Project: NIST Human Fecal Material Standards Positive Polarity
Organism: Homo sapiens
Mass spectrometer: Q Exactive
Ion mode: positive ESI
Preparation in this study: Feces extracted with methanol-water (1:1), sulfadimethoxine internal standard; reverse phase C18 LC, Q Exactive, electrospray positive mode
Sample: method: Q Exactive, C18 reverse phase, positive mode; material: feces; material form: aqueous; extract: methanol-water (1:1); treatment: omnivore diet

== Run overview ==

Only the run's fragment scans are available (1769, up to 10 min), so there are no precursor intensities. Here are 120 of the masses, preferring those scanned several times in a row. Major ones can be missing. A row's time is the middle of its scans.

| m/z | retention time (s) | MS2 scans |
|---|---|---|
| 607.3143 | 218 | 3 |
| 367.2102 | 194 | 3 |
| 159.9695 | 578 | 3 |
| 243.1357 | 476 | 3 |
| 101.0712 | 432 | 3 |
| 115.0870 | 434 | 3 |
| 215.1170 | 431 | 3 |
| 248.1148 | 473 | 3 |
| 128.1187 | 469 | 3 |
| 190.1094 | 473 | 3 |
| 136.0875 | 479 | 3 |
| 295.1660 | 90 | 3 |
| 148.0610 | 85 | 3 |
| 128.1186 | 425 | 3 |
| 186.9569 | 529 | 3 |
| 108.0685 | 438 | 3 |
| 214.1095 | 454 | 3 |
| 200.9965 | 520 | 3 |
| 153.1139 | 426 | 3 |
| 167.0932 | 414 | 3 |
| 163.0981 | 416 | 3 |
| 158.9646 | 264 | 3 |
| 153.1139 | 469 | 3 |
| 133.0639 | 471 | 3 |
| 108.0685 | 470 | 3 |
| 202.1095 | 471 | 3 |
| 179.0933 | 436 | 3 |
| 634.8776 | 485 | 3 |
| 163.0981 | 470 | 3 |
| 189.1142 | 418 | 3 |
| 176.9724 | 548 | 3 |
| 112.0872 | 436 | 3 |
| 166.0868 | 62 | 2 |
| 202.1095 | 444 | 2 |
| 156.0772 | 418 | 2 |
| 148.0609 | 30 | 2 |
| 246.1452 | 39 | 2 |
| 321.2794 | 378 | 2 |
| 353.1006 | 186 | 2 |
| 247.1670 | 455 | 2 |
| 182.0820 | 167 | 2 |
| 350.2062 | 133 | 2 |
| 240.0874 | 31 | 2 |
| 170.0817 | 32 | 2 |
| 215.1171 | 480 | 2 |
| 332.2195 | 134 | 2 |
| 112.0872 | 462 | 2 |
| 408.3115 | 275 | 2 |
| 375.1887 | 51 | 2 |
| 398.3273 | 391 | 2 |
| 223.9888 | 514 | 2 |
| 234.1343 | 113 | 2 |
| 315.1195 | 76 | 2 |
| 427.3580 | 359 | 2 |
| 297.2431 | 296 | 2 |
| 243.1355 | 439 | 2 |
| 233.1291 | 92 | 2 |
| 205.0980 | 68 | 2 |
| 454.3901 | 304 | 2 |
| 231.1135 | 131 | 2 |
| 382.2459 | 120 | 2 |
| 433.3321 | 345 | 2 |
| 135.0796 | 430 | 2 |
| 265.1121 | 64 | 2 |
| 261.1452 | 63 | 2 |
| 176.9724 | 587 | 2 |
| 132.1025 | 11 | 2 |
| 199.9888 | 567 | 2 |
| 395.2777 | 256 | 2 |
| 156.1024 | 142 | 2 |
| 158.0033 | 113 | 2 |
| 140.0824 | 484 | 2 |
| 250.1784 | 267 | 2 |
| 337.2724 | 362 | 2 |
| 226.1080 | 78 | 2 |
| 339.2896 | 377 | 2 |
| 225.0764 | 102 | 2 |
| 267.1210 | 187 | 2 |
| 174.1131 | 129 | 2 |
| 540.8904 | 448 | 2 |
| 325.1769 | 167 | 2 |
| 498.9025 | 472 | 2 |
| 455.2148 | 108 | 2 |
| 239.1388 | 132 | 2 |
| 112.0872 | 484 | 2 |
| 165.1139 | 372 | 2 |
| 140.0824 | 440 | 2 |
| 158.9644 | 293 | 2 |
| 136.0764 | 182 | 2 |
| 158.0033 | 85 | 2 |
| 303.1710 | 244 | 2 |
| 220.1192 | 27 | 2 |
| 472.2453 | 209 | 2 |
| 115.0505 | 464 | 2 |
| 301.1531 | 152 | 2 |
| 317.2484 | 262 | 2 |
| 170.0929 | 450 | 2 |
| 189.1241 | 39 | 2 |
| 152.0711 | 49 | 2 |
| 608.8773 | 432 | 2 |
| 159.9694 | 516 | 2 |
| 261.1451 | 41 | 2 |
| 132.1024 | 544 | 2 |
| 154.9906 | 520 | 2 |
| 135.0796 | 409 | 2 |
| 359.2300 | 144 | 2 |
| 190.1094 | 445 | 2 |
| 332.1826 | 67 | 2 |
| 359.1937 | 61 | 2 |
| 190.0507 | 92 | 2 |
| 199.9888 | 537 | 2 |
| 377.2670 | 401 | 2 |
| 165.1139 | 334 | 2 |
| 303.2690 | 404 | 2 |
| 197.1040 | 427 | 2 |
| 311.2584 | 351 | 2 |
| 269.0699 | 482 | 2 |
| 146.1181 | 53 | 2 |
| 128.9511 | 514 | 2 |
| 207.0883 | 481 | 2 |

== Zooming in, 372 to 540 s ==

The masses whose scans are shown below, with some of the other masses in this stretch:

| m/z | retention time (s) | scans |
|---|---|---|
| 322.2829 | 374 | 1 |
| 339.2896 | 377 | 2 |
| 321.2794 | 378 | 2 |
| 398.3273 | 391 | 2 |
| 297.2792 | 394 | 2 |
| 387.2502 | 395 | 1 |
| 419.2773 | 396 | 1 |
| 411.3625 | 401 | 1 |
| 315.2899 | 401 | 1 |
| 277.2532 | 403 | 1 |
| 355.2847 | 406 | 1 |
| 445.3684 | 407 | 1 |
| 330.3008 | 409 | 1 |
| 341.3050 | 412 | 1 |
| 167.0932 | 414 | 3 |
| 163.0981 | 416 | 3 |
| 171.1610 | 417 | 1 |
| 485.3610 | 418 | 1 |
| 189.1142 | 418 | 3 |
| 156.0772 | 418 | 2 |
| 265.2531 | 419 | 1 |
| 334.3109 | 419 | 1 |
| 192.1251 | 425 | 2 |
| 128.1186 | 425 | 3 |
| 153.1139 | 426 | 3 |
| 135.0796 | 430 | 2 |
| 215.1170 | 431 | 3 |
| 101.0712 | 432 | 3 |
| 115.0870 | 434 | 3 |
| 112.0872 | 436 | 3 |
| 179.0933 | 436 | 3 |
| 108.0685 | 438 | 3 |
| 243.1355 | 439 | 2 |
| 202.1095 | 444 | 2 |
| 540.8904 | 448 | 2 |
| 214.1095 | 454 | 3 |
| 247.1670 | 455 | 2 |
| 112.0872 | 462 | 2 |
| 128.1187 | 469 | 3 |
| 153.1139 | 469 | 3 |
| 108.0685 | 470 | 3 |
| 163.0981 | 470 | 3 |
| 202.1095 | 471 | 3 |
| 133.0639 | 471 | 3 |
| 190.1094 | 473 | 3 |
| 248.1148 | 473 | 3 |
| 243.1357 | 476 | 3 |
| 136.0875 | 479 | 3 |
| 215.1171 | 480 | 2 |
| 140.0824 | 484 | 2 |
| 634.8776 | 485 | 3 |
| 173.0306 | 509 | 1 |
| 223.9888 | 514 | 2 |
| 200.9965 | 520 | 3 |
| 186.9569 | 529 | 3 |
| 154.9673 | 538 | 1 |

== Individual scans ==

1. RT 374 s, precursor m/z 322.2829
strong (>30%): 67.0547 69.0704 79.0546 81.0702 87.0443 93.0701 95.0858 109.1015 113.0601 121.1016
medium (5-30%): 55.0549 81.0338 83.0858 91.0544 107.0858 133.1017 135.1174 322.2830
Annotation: Ion formula C21H37O2+; adduct and structure open. The selected precursor is its M+1 isotope peak. Estimated probability 0.92.

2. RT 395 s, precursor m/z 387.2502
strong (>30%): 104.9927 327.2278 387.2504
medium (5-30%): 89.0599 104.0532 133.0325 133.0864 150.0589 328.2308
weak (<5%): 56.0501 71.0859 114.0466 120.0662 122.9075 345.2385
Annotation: Low-mass fragments fit 133.0864 C6H13O3+, 89.0599 C4H9O2+.

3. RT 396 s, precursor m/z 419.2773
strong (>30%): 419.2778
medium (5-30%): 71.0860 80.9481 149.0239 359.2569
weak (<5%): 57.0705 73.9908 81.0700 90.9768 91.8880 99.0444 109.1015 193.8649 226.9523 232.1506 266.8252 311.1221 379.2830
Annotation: Tentative composition C23H40NaO5+. A better scan would help confirm this.

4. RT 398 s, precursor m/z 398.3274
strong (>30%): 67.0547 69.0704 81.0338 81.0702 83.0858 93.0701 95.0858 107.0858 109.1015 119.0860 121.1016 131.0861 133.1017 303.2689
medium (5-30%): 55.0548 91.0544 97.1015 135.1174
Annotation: Assigned ions: 303.2689 C21H35O+, 95.0858 C7H11+, 81.0702 C6H9+, 81.0338 C5H5O+. C23H44NO4+; most likely C23H40O4 as [M+NH4]+. No structure assigned. Estimated probability 0.99.
Possible structures for C23H40O4 [M+NH4]+ (probability): Persin, CCCCCC=CCC=CCCCCCCCC(=O)CC(O)COC(C)=O (0.20); not listed (0.80)

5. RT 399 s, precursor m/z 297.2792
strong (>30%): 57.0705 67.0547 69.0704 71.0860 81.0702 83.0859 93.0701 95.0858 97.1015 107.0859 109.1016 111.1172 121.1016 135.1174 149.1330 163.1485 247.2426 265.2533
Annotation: Ion formula C19H37O2+; adduct and structure open. Estimated probability 1.00. Class: Fatty Acyls.

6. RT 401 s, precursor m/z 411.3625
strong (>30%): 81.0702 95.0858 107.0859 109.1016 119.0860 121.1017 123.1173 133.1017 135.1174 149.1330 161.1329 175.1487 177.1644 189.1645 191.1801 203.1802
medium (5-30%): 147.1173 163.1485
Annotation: Peaks explained: 203.1802 C15H23+, 189.1645 C14H21+, 135.1174 C10H15+, 121.1017 C9H13+, 109.1016 C8H13+, 95.0858 C7H11+. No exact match. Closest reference: Beta-Boswellic acid, CC1CCC2(C)CCC3(C)C(=CCC4C5(C)CCC(O)C(C)(C(=O)O)C5CCC43C)C2C1C ([M+H-H2O]+ 439.3571), shifted by -27.9949 (-CO). Ion formula C29H47O+. The link is tentative.

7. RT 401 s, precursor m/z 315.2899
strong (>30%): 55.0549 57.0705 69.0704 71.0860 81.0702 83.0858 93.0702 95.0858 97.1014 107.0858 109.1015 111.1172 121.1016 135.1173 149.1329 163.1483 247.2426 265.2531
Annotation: C19H39O3+; most likely C19H38O3 as [M+H]+. No structure assigned. Estimated probability 0.95. Class: Fatty Acyls.

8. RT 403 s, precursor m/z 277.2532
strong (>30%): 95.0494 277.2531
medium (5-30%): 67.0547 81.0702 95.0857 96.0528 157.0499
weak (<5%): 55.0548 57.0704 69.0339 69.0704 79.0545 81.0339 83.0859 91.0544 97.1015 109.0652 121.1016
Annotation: Ion formula C19H33O+; adduct and structure open. Estimated probability 1.00.
Possible structures (probability): 1-(furan-2-yl)pentadecan-1-ol, CCCCCCCCCCCCCCC(O)c1ccco1 as [M+H-H2O]+ (0.08); 2-[(E)-pentadec-1-enyl]furan, CCCCCCCCCCCCCC=Cc1ccco1 as [M+H]+ (0.06); not listed (0.86)

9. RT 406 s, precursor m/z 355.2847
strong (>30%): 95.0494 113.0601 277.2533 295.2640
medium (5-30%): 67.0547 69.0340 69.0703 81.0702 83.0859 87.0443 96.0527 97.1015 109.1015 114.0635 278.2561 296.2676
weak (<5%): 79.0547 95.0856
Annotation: C21H39O4+; most likely C21H38O4 as [M+H]+. No structure assigned. Estimated probability 0.93.
Possible structures for C21H38O4 [M+H]+ (probability): Persenone B, CCCCCCCCCCCCCC=CC(=O)CC(O)COC(C)=O (0.38); [(2R,3R,4R)-2-methyl-5-oxo-4-tetradecyloxolan-3-yl] acetate, CCCCCCCCCCCCCCC1C(=O)OC(C)C1OC(C)=O (0.04); 7-(2-hydroxytetradecyl)-2,6-dioxabicyclo[3.3.1]nonan-3-one, CCCCCCCCCCCCC(O)CC1CC2CC(CC(=O)O2)O1 (0.03); not listed (0.55)

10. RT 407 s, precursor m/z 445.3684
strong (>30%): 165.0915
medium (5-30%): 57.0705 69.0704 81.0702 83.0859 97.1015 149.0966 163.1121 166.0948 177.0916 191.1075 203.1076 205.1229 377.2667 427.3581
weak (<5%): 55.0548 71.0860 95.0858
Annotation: C29H49O3+; most likely C29H48O3 as [M+H]+. No structure assigned. Estimated probability 0.85. Class: Prenol lipids.
Possible structures for C29H48O3 [M+H]+ (probability): Cc1c(C)c2c(c(C)c1O)CC(=O)C(C)(CCCC(C)CCCC(C)CCCC(C)C)O2 (0.17); Cc1c(C)c2c(c(C)c1O)CCC(C)(CCCC(C)CCCC(C)CCCC1(C)CO1)O2 (in silico) (0.06); not listed (0.77)

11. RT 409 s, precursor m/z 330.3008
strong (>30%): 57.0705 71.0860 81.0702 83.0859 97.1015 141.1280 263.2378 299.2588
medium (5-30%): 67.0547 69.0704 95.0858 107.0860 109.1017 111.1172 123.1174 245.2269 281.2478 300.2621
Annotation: Peaks explained: 299.2588 C18H35O3+, 97.1015 C7H13+, 81.0702 C6H9+, 71.0860 C5H11+. Ion formula C19H40NO3+; adduct and structure open. Estimated probability 1.00.

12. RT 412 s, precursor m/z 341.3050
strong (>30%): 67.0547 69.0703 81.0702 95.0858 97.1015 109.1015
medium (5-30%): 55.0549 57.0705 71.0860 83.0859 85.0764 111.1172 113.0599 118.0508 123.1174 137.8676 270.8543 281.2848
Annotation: Ion formula C21H41O3+; adduct and structure open. Estimated probability 1.00.
Possible structures for C21H40O3 [M+H]+ (probability): (2-heptadec-8-enyl-1,3-dioxolan-4-yl)methanol, CCCCCCCCC=CCCCCCCCC1OCC(CO)O1 (0.14); not listed (0.86)

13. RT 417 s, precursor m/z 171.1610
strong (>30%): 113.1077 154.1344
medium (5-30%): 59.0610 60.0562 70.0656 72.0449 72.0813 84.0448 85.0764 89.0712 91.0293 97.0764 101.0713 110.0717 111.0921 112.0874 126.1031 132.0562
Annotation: Ion formula C8H19N4+; adduct and structure open. Estimated probability 0.93.

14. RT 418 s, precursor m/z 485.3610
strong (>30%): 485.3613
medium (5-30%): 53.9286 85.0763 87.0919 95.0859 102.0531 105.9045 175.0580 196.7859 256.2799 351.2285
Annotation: Tentative composition C29H50NaO4+. Another ion of the same compound would help confirm this.

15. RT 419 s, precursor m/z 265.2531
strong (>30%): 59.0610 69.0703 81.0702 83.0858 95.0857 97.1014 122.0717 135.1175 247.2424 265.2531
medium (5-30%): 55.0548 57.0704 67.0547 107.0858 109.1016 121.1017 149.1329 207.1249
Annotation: Ion formula C18H33O+; adduct and structure open. Estimated probability 1.00.

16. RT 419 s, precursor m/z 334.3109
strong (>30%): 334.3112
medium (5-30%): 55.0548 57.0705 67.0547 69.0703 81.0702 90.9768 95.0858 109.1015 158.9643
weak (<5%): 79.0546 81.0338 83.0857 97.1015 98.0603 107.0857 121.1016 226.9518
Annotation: Fragments: 109.1015 C8H13+, 95.0858 C7H11+, 81.0702 C6H9+, 69.0703 C5H9+, 67.0547 C5H7+, 57.0705 C4H9+. Ion formula C22H40NO+; adduct and structure open. Estimated probability 1.00. Class: Fatty Acyls.

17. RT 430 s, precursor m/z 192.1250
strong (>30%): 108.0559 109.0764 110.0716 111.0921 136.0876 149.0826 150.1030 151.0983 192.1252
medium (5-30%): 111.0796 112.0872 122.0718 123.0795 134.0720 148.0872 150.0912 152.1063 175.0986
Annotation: Tentative composition C9H14N5+. Estimated probability 0.88.

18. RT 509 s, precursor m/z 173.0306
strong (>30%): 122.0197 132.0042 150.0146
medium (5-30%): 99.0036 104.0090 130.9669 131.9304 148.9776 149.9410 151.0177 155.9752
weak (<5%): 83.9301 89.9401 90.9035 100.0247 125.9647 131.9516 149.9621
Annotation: Reads as inorganic or metal-containing ion. Estimated probability 0.80.

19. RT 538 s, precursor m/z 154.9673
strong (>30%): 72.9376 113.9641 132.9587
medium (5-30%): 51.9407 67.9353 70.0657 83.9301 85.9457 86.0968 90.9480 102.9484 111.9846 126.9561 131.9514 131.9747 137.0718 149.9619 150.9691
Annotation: Reads as inorganic or metal-containing ion. Estimated probability 0.80.

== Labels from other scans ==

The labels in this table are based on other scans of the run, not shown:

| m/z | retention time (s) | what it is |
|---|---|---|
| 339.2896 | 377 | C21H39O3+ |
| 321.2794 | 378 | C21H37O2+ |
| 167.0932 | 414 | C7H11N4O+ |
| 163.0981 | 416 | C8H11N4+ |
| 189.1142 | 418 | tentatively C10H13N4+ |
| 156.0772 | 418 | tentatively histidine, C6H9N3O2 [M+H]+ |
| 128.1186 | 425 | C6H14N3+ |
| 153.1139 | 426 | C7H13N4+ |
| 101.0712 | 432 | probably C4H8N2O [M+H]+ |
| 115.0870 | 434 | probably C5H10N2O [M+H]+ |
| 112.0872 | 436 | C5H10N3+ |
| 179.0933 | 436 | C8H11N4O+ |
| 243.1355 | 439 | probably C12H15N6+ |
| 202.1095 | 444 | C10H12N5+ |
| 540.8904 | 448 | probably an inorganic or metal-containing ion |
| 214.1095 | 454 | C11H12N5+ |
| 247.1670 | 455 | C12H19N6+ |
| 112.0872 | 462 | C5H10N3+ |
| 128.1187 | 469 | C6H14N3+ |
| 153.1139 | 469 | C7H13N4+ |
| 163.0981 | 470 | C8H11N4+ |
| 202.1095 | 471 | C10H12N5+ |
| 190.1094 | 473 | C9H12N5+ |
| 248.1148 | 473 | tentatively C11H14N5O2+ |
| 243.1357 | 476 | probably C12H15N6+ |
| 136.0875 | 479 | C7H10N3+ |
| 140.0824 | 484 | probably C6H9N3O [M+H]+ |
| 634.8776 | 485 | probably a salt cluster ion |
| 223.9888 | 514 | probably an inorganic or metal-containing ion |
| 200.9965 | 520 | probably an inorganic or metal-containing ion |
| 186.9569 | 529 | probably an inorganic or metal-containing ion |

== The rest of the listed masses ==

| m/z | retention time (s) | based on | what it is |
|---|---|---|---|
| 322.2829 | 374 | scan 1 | perhaps an isotope peak of C21H37O2+ |
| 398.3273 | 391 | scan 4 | probably C23H40O4 [M+NH4]+ |
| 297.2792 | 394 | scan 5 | C19H37O2+ |
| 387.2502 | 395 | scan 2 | unassigned |
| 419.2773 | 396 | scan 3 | tentatively C23H40NaO5+ |
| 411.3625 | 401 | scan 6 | C29H47O+ |
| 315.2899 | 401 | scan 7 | probably C19H38O3 [M+H]+ |
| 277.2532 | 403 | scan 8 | C19H33O+ |
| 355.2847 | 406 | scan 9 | probably C21H38O4 [M+H]+ |
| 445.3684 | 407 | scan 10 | probably C29H48O3 [M+H]+ |
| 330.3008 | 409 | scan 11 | C19H40NO3+ |
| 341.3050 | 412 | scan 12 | C21H41O3+ |
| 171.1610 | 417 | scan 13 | C8H19N4+ |
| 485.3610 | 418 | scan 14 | tentatively C29H50NaO4+ |
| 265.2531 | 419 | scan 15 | C18H33O+ |
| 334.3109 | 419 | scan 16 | C22H40NO+ |
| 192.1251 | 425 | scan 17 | tentatively C9H14N5+ |
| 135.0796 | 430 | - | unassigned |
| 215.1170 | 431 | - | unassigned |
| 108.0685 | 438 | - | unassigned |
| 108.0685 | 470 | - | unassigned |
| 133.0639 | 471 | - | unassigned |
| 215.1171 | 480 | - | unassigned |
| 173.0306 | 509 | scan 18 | probably an inorganic or metal-containing ion |
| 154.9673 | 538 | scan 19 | probably an inorganic or metal-containing ion |